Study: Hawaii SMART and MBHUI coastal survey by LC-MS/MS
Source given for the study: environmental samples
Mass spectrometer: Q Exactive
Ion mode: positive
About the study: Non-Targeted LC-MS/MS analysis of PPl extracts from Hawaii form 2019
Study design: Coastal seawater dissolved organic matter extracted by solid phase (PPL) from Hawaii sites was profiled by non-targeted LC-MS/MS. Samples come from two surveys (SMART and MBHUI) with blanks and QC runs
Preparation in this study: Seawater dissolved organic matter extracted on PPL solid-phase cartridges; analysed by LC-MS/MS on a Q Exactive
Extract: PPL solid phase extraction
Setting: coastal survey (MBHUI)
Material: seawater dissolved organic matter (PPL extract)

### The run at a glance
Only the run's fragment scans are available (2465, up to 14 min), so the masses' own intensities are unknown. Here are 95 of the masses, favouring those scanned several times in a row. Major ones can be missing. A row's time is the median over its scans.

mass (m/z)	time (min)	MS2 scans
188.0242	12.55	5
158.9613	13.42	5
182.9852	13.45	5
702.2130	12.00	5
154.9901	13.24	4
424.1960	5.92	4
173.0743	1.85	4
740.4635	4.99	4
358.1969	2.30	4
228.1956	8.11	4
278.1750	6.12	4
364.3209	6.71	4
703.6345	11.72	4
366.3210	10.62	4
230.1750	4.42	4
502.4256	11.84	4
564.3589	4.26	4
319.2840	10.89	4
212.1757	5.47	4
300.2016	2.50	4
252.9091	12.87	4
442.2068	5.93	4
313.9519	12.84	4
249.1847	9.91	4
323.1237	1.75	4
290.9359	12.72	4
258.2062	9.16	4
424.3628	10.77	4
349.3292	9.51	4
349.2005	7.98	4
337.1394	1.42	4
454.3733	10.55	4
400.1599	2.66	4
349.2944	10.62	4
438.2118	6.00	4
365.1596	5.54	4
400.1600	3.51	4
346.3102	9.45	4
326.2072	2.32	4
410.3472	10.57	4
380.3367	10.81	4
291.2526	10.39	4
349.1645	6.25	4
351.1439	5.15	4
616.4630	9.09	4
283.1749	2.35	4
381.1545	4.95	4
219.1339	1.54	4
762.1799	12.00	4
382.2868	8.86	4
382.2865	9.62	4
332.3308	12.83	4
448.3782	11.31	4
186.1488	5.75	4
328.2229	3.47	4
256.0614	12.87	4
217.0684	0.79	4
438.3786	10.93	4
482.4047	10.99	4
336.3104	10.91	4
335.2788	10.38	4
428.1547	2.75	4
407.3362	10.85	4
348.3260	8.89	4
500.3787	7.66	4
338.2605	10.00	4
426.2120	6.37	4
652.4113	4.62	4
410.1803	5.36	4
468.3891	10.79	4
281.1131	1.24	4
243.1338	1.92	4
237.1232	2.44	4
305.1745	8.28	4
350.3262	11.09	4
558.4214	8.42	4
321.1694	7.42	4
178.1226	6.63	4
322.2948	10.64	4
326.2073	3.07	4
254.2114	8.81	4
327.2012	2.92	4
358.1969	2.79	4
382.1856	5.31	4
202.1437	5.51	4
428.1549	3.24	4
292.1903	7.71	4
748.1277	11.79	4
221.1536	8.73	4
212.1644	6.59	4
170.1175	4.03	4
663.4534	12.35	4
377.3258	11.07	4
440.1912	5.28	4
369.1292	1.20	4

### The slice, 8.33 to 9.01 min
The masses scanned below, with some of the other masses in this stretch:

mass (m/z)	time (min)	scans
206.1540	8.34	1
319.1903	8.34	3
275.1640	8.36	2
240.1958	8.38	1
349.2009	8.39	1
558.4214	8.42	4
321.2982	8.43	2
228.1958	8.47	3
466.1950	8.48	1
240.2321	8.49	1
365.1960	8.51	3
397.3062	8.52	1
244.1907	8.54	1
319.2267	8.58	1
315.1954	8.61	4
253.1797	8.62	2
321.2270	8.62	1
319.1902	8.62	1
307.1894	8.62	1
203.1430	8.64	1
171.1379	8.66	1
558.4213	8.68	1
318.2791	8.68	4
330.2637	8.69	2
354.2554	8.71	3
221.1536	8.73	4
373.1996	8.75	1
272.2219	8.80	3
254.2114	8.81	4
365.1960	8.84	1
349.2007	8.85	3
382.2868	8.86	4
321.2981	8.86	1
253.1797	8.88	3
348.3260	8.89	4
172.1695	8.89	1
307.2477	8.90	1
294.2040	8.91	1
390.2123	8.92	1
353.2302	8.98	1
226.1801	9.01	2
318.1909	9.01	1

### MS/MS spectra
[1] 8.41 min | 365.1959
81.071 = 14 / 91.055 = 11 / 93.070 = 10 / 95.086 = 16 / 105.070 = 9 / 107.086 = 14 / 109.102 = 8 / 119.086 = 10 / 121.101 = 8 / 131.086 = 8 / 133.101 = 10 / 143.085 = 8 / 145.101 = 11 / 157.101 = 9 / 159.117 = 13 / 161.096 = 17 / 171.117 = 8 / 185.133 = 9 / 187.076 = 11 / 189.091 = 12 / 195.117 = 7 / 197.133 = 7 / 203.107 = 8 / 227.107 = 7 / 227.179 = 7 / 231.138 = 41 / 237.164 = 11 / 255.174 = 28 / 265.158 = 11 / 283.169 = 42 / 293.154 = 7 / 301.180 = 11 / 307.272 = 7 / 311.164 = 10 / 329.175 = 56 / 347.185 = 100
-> Ion C20H29O6+, likely [M+H]+ of C20H28O6; structure open.
Assigned peaks:
81.071 = C6H9+
91.055 = C7H7+
93.070 = C7H9+
95.086 = C7H11+
105.070 = C8H9+
107.086 = C8H11+
109.102 = C8H13+
119.086 = C9H11+
121.101 = C9H13+
131.086 = C10H11+
133.101 = C10H13+
143.085 = C11H11+
145.101 = C11H13+
157.101 = C12H13+
159.117 = C12H15+
161.096 = C11H13O+
171.117 = C13H15+
185.133 = C14H17+
187.076 = C12H11O2+
189.091 = C12H13O2+
195.117 = C15H15+
197.133 = C15H17+
203.107 = C13H15O2+
227.179 = C17H23+
231.138 = C15H19O2+
237.164 = C18H21+
255.174 = C18H23O+
283.169 = C19H23O2+
293.154 = C20H21O2+
301.180 = C19H25O3+
311.164 = C20H23O3+
329.175 = C20H25O4+
347.185 = C20H27O5+

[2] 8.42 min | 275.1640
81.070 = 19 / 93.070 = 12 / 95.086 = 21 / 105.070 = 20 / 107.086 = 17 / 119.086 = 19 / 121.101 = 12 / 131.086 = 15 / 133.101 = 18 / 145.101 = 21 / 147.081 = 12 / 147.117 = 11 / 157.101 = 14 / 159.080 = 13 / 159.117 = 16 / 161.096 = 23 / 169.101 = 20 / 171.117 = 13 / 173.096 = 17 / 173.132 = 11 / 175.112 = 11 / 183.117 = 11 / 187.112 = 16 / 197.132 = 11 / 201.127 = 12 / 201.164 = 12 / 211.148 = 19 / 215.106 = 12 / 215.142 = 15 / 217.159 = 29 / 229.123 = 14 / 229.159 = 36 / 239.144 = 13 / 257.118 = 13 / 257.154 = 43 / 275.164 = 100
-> The ion is C17H23O3+.
Assigned peaks:
81.070 = C6H9+
93.070 = C7H9+
95.086 = C7H11+
105.070 = C8H9+
107.086 = C8H11+
119.086 = C9H11+
121.101 = C9H13+
131.086 = C10H11+
133.101 = C10H13+
145.101 = C11H13+
147.081 = C10H11O+
147.117 = C11H15+
157.101 = C12H13+
159.080 = C11H11O+
159.117 = C12H15+
161.096 = C11H13O+
169.101 = C13H13+
171.117 = C13H15+
173.096 = C12H13O+
173.132 = C13H17+
175.112 = C12H15O+
183.117 = C14H15+
187.112 = C13H15O+
201.127 = C14H17O+
201.164 = C15H21+
211.148 = C16H19+
215.106 = C14H15O2+
217.159 = C15H21O+
229.123 = C15H17O2+
229.159 = C16H21O+
239.144 = C17H19O+
257.154 = C17H21O2+
275.164 = C17H23O3+ precursor

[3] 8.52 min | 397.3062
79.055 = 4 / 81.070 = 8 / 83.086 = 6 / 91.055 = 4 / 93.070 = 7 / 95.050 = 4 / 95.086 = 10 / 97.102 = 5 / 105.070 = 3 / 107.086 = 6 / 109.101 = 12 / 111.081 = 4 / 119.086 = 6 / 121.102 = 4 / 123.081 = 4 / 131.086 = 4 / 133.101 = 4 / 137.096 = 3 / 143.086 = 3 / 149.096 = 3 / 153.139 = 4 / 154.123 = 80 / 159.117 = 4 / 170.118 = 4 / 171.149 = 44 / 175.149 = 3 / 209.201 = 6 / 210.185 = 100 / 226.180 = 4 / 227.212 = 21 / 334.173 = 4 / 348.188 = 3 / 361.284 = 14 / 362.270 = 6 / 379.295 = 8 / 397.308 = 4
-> The ion is C22H41N2O4+.
Assigned peaks:
81.070 = C6H9+
83.086 = C6H11+
91.055 = C7H7+
93.070 = C7H9+
95.050 = C6H7O+
95.086 = C7H11+
97.102 = C7H13+
107.086 = C8H11+
109.101 = C8H13+
111.081 = C7H11O+
119.086 = C9H11+
121.102 = C9H13+
123.081 = C8H11O+
133.101 = C10H13+
154.123 = C9H16NO+
170.118 = C9H16NO2+
171.149 = C9H19N2O+
209.201 = C13H25N2+
210.185 = C13H24NO+
227.212 = C13H27N2O+
362.270 = C22H36NO3+
379.295 = C22H39N2O3+
397.308 = C22H41N2O4+ precursor

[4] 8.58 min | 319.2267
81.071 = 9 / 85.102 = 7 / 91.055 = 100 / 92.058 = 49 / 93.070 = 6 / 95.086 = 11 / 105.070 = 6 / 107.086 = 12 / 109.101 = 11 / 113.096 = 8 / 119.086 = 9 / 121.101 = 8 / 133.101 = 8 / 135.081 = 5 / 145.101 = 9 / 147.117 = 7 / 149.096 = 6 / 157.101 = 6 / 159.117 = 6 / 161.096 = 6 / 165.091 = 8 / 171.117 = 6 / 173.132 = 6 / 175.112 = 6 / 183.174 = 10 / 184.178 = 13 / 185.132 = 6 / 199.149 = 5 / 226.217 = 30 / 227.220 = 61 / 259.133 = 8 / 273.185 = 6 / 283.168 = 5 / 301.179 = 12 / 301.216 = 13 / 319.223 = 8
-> The ion is C20H31O3+.

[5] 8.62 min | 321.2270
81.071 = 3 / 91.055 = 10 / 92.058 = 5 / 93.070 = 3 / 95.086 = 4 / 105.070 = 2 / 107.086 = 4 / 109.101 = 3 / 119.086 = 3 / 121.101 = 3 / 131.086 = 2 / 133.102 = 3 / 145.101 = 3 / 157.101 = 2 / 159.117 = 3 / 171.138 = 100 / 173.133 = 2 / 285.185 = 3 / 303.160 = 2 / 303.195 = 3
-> Ion C16H33O6+, likely [M+H]+ of C16H32O6; structure open.
Possible structures for C16H32O6 [M+H]+ (probability):
2-[2-[2-(2-hydroxyethoxy)ethoxy]ethoxy]ethyl octanoate, CCCCCCCC(=O)OCCOCCOCCOCCO, p=0.24
other, p=0.76
Assigned peaks:
91.055 = C7H7+
171.138 = C10H19O2+

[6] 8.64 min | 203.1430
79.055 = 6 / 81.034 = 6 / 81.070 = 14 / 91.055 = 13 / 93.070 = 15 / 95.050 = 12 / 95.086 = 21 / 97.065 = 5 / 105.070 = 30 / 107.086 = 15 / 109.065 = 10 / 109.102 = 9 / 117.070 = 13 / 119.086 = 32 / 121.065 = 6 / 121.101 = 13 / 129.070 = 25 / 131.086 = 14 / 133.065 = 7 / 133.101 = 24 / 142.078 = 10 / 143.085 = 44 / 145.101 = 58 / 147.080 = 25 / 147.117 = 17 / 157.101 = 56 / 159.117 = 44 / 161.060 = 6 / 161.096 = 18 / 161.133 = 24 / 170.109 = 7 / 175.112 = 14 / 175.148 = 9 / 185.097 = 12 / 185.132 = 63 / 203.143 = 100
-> The ion is C14H19O+.
Assigned peaks:
79.055 = C6H7+
81.034 = C5H5O+
81.070 = C6H9+
91.055 = C7H7+
93.070 = C7H9+
95.050 = C6H7O+
95.086 = C7H11+
97.065 = C6H9O+
105.070 = C8H9+
107.086 = C8H11+
109.065 = C7H9O+
109.102 = C8H13+
117.070 = C9H9+
119.086 = C9H11+
121.065 = C8H9O+
121.101 = C9H13+
129.070 = C10H9+
131.086 = C10H11+
133.065 = C9H9O+
133.101 = C10H13+
142.078 = C11H10+•
143.085 = C11H11+
145.101 = C11H13+
147.080 = C10H11O+
147.117 = C11H15+
157.101 = C12H13+
159.117 = C12H15+
161.096 = C11H13O+
161.133 = C12H17+
170.109 = C13H14+•
175.112 = C12H15O+
175.148 = C13H19+
185.132 = C14H17+
203.143 = C14H19O+ precursor

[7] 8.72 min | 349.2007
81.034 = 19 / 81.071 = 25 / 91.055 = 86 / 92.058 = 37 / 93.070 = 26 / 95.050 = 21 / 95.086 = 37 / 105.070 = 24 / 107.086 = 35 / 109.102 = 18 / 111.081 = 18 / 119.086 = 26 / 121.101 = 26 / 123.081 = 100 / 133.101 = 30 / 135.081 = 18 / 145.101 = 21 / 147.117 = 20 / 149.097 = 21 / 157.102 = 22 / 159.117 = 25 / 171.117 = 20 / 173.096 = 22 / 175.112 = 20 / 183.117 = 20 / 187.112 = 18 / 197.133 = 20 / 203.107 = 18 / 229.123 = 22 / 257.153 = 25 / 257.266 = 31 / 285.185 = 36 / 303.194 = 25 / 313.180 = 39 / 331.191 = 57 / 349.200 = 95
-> Ion C20H29O5+, likely [M+H]+ of C20H28O5; structure open.
Assigned peaks:
81.034 = C5H5O+
81.071 = C6H9+
91.055 = C7H7+
93.070 = C7H9+
95.050 = C6H7O+
95.086 = C7H11+
105.070 = C8H9+
107.086 = C8H11+
109.102 = C8H13+
111.081 = C7H11O+
119.086 = C9H11+
121.101 = C9H13+
123.081 = C8H11O+
133.101 = C10H13+
135.081 = C9H11O+
145.101 = C11H13+
147.117 = C11H15+
149.097 = C10H13O+
157.102 = C12H13+
159.117 = C12H15+
171.117 = C13H15+
173.096 = C12H13O+
175.112 = C12H15O+
183.117 = C14H15+
187.112 = C13H15O+
197.133 = C15H17+
203.107 = C13H15O2+
229.123 = C15H17O2+
313.180 = C20H25O3+
331.191 = C20H27O4+
349.200 = C20H29O5+ precursor

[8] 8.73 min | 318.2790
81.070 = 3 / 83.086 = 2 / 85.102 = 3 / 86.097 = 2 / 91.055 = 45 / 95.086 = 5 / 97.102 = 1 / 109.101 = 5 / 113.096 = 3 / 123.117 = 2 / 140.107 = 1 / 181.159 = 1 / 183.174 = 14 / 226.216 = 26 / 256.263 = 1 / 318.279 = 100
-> The ion is C21H36NO+. Likely class: Benzene and substituted derivatives.
Assigned peaks:
81.070 = C6H9+
83.086 = C6H11+
85.102 = C6H13+
91.055 = C7H7+
95.086 = C7H11+
109.101 = C8H13+
113.096 = C7H13O+
183.174 = C12H23O+
226.216 = C14H28NO+
318.279 = C21H36NO+ precursor

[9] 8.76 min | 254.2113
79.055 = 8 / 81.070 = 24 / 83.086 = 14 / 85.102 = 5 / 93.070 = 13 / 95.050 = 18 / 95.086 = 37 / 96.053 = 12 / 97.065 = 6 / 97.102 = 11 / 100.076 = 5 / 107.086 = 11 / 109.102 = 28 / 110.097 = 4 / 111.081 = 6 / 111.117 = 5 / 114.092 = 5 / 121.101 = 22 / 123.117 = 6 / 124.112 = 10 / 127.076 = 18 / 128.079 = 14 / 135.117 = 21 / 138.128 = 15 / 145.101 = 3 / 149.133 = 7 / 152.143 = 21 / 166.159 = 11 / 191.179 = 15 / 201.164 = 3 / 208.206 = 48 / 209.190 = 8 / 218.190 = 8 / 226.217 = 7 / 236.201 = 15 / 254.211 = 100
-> The ion is C15H28NO2+.
Assigned peaks:
79.055 = C6H7+
81.070 = C6H9+
83.086 = C6H11+
85.102 = C6H13+
93.070 = C7H9+
95.050 = C6H7O+
95.086 = C7H11+
97.065 = C6H9O+
97.102 = C7H13+
100.076 = C5H10NO+
107.086 = C8H11+
109.102 = C8H13+
110.097 = C7H12N+
111.081 = C7H11O+
111.117 = C8H15+
114.092 = C6H12NO+
121.101 = C9H13+
123.117 = C9H15+
124.112 = C8H14N+
127.076 = C7H11O2+
135.117 = C10H15+
138.128 = C9H16N+
149.133 = C11H17+
152.143 = C10H18N+
166.159 = C11H20N+
191.179 = C14H23+
201.164 = C15H21+
208.206 = C14H26N+
209.190 = C14H25O+
218.190 = C15H24N+
226.217 = C14H28NO+
236.201 = C15H26NO+
254.211 = C15H28NO2+ precursor

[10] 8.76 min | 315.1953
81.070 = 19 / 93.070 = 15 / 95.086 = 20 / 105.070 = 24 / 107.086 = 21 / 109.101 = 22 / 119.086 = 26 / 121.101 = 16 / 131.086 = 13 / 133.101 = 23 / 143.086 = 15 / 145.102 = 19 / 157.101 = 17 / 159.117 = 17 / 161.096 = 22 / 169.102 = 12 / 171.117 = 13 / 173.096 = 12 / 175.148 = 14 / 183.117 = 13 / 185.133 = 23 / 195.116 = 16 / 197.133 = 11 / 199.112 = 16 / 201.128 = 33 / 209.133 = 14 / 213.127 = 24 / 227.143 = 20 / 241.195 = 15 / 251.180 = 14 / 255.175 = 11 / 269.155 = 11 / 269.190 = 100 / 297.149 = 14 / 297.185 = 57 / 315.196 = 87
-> The ion is C20H27O3+.
Assigned peaks:
81.070 = C6H9+
93.070 = C7H9+
95.086 = C7H11+
105.070 = C8H9+
107.086 = C8H11+
109.101 = C8H13+
119.086 = C9H11+
121.101 = C9H13+
131.086 = C10H11+
133.101 = C10H13+
143.086 = C11H11+
145.102 = C11H13+
157.101 = C12H13+
159.117 = C12H15+
161.096 = C11H13O+
169.102 = C13H13+
171.117 = C13H15+
173.096 = C12H13O+
175.148 = C13H19+
183.117 = C14H15+
185.133 = C14H17+
195.116 = C15H15+
197.133 = C15H17+
199.112 = C14H15O+
201.128 = C14H17O+
209.133 = C16H17+
213.127 = C15H17O+
227.143 = C16H19O+
241.195 = C18H25+
251.180 = C19H23+
255.175 = C18H23O+
269.190 = C19H25O+
297.185 = C20H25O2+
315.196 = C20H27O3+ precursor

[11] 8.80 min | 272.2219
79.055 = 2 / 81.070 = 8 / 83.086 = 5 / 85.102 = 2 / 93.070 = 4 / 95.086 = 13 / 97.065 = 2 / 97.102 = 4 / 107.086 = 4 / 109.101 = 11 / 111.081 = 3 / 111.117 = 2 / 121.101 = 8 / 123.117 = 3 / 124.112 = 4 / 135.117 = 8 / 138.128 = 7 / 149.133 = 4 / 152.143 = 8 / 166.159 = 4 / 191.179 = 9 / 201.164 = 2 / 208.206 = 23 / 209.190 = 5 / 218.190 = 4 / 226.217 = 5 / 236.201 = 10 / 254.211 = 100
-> Ion C15H30NO3+, likely [M+H]+ of C15H29NO3; structure open.
Possible structures for C15H29NO3 [M+H]+ (probability):
15-amino-15-oxopentadecanoic acid, NC(=O)CCCCCCCCCCCCCC(=O)O (in silico), p=0.16
other, p=0.84
Assigned peaks:
81.070 = C6H9+
83.086 = C6H11+
95.086 = C7H11+
97.102 = C7H13+
109.101 = C8H13+
121.101 = C9H13+
124.112 = C8H14N+
135.117 = C10H15+
138.128 = C9H16N+
152.143 = C10H18N+
166.159 = C11H20N+
191.179 = C14H23+
208.206 = C14H26N+
209.190 = C14H25O+
226.217 = C14H28NO+
236.201 = C15H26NO+
254.211 = C15H28NO2+

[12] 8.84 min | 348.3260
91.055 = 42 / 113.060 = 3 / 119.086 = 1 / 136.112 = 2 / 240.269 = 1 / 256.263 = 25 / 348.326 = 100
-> The ion is C23H42NO+. Likely class: Benzene and substituted derivatives.
Assigned peaks:
91.055 = C7H7+
136.112 = C9H14N+
256.263 = C16H34NO+
348.326 = C23H42NO+ precursor

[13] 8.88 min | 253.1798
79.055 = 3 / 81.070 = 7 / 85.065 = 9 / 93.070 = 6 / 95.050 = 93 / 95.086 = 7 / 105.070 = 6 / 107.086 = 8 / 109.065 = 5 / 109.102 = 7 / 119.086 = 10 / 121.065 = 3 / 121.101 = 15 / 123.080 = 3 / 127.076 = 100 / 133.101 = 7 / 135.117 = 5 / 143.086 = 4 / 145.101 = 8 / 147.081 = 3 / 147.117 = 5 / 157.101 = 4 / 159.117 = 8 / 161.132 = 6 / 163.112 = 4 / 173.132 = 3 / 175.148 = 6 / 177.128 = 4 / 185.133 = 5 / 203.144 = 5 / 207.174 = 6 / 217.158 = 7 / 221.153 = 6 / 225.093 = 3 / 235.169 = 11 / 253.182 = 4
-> The ion is C15H25O3+.
Assigned peaks:
81.070 = C6H9+
85.065 = C5H9O+
93.070 = C7H9+
95.050 = C6H7O+
95.086 = C7H11+
105.070 = C8H9+
107.086 = C8H11+
109.065 = C7H9O+
109.102 = C8H13+
119.086 = C9H11+
121.101 = C9H13+
127.076 = C7H11O2+
133.101 = C10H13+
135.117 = C10H15+
147.117 = C11H15+
159.117 = C12H15+
161.132 = C12H17+
175.148 = C13H19+
177.128 = C12H17O+
185.133 = C14H17+
203.144 = C14H19O+
207.174 = C14H23O+
217.158 = C15H21O+
221.153 = C14H21O2+
235.169 = C15H23O2+
253.182 = C15H25O3+ precursor

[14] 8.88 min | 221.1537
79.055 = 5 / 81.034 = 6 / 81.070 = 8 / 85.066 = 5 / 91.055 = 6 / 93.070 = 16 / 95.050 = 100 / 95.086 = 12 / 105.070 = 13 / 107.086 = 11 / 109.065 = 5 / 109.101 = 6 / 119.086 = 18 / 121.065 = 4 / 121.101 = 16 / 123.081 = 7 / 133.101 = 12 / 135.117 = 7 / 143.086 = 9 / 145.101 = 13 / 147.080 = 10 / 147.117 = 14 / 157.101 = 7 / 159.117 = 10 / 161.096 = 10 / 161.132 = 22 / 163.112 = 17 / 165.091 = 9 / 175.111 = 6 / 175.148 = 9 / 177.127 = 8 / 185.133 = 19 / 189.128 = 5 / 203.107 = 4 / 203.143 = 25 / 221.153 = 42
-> The ion is C14H21O2+.
Assigned peaks:
79.055 = C6H7+
81.034 = C5H5O+
81.070 = C6H9+
85.066 = C5H9O+
91.055 = C7H7+
93.070 = C7H9+
95.050 = C6H7O+
95.086 = C7H11+
105.070 = C8H9+
107.086 = C8H11+
109.065 = C7H9O+
109.101 = C8H13+
119.086 = C9H11+
121.101 = C9H13+
123.081 = C8H11O+
133.101 = C10H13+
135.117 = C10H15+
143.086 = C11H11+
145.101 = C11H13+
147.080 = C10H11O+
147.117 = C11H15+
157.101 = C12H13+
159.117 = C12H15+
161.096 = C11H13O+
161.132 = C12H17+
163.112 = C11H15O+
165.091 = C10H13O2+
175.111 = C12H15O+
175.148 = C13H19+
177.127 = C12H17O+
185.133 = C14H17+
189.128 = C13H17O+
203.143 = C14H19O+
221.153 = C14H21O2+ precursor

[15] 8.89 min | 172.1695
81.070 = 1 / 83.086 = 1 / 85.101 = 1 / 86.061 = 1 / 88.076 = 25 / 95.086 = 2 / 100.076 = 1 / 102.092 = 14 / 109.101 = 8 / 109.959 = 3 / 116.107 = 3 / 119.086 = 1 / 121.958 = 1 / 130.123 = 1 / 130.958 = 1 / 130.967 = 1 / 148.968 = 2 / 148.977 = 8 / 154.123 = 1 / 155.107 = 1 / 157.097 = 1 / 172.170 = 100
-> Ion C10H22NO+, likely [M+H]+ of C10H21NO; structure open.
Possible structures for C10H21NO [M+H]+ (probability):
Decanamide, CCCCCCCCCC(N)=O, p=0.20
other, p=0.80
Assigned peaks:
81.070 = C6H9+
88.076 = C4H10NO+
95.086 = C7H11+
100.076 = C5H10NO+
102.092 = C5H12NO+
109.101 = C8H13+
116.107 = C6H14NO+
172.170 = C10H22NO+ precursor

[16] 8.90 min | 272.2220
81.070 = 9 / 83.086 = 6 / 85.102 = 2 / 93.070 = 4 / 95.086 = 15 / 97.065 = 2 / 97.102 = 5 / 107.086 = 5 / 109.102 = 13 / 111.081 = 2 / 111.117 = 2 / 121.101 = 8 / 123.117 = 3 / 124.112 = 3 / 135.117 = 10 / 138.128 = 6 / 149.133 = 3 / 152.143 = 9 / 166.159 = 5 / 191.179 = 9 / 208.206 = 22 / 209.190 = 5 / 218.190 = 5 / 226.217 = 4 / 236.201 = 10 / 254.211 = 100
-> Ion C15H30NO3+, likely [M+H]+ of C15H29NO3; structure open.
Possible structures for C15H29NO3 [M+H]+ (probability):
15-amino-15-oxopentadecanoic acid, NC(=O)CCCCCCCCCCCCCC(=O)O (in silico), p=0.16
other, p=0.84
Assigned peaks:
81.070 = C6H9+
83.086 = C6H11+
93.070 = C7H9+
95.086 = C7H11+
97.102 = C7H13+
107.086 = C8H11+
109.102 = C8H13+
121.101 = C9H13+
135.117 = C10H15+
138.128 = C9H16N+
152.143 = C10H18N+
166.159 = C11H20N+
191.179 = C14H23+
208.206 = C14H26N+
209.190 = C14H25O+
218.190 = C15H24N+
226.217 = C14H28NO+
236.201 = C15H26NO+
254.211 = C15H28NO2+

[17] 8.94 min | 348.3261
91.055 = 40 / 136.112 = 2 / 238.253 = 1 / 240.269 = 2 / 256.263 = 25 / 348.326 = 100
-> The ion is C23H42NO+. Likely class: Benzene and substituted derivatives.
Assigned peaks:
91.055 = C7H7+
136.112 = C9H14N+
240.269 = C16H34N+
256.263 = C16H34NO+
348.326 = C23H42NO+ precursor

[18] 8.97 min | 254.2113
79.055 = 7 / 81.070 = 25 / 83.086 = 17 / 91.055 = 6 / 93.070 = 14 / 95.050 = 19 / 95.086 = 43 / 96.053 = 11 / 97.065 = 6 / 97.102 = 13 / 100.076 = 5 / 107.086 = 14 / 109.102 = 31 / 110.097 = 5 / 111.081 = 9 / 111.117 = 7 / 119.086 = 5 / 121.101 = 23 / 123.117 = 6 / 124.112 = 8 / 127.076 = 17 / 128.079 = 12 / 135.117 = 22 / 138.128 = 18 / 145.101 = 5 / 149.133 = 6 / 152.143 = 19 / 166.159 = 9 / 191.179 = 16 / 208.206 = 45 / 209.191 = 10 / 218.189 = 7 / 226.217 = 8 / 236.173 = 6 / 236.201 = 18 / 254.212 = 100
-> Elutes with scan 11, and together they fit one molecule, C15H29NO3, as [M+H]+ there and [M+H-H2O]+ here. That would make the ion C15H28NO2+.
Assigned peaks:
79.055 = C6H7+
81.070 = C6H9+
83.086 = C6H11+
91.055 = C7H7+
93.070 = C7H9+
95.050 = C6H7O+
95.086 = C7H11+
97.065 = C6H9O+
97.102 = C7H13+
100.076 = C5H10NO+
107.086 = C8H11+
109.102 = C8H13+
110.097 = C7H12N+
111.081 = C7H11O+
111.117 = C8H15+
119.086 = C9H11+
121.101 = C9H13+
123.117 = C9H15+
124.112 = C8H14N+
127.076 = C7H11O2+
135.117 = C10H15+
138.128 = C9H16N+
149.133 = C11H17+
152.143 = C10H18N+
166.159 = C11H20N+
191.179 = C14H23+
208.206 = C14H26N+
209.191 = C14H25O+
226.217 = C14H28NO+
236.201 = C15H26NO+
254.212 = C15H28NO2+ precursor

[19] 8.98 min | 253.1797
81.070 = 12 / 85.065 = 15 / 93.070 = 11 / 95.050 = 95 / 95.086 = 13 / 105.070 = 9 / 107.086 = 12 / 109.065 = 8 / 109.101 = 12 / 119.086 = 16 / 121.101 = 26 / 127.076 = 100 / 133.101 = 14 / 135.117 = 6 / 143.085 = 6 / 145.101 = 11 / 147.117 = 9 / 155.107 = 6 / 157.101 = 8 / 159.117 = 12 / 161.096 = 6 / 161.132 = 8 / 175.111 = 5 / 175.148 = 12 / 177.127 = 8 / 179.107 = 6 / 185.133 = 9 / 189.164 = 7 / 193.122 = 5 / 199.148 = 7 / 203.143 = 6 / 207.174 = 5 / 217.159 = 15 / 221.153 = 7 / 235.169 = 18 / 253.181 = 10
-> Ion C15H25O3+, likely [M+H]+ of C15H24O3; structure open.
Assigned peaks:
81.070 = C6H9+
85.065 = C5H9O+
93.070 = C7H9+
95.050 = C6H7O+
95.086 = C7H11+
105.070 = C8H9+
107.086 = C8H11+
109.065 = C7H9O+
109.101 = C8H13+
119.086 = C9H11+
121.101 = C9H13+
127.076 = C7H11O2+
133.101 = C10H13+
135.117 = C10H15+
147.117 = C11H15+
155.107 = C9H15O2+
157.101 = C12H13+
159.117 = C12H15+
161.132 = C12H17+
175.148 = C13H19+
177.127 = C12H17O+
179.107 = C11H15O2+
185.133 = C14H17+
189.164 = C14H21+
193.122 = C12H17O2+
199.148 = C15H19+
203.143 = C14H19O+
207.174 = C14H23O+
217.159 = C15H21O+
235.169 = C15H23O2+
253.181 = C15H25O3+ precursor

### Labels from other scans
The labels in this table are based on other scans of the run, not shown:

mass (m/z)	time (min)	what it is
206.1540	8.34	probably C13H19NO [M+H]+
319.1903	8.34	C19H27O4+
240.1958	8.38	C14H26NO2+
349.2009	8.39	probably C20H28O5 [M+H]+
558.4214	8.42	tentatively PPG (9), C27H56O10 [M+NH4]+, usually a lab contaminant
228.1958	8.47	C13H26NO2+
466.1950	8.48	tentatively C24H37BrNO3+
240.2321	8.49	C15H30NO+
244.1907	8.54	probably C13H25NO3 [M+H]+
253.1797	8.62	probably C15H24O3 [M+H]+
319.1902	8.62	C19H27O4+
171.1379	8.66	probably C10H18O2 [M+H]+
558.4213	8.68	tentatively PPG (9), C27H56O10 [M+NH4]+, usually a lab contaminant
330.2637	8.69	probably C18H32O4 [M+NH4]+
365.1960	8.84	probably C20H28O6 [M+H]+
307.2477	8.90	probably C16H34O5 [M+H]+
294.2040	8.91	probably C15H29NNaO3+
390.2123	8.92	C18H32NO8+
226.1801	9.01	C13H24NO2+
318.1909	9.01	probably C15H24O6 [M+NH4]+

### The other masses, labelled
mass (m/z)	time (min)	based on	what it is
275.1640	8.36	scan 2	C17H23O3+
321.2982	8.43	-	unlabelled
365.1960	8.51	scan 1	probably C20H28O6 [M+H]+
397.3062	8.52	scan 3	C22H41N2O4+
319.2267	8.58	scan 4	probably C20H31O3+
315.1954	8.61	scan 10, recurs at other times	C20H27O3+ (perhaps background, or a peak's tail)
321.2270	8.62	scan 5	probably C16H32O6 [M+H]+
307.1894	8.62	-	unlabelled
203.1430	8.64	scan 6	C14H19O+
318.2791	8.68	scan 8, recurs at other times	C21H36NO+ (perhaps background, or a peak's tail)
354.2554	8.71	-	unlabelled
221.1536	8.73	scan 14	C14H21O2+
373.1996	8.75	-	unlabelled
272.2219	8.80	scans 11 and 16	probably C15H29NO3 [M+H]+
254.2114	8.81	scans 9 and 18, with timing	probably [M+H-H2O]+ of the molecule that gives 272.2219 (C15H29NO3)
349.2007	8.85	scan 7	probably C20H28O5 [M+H]+
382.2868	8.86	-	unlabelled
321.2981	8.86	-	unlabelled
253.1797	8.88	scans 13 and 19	probably C15H24O3 [M+H]+
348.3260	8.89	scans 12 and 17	C23H42NO+
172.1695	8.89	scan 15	probably C10H21NO [M+H]+
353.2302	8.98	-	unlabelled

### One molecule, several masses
- At 8.80 min, 2 masses probably come from one molecule, C15H29NO3: 272.2219 [M+H]+ and 254.2114 [M+H-H2O]+.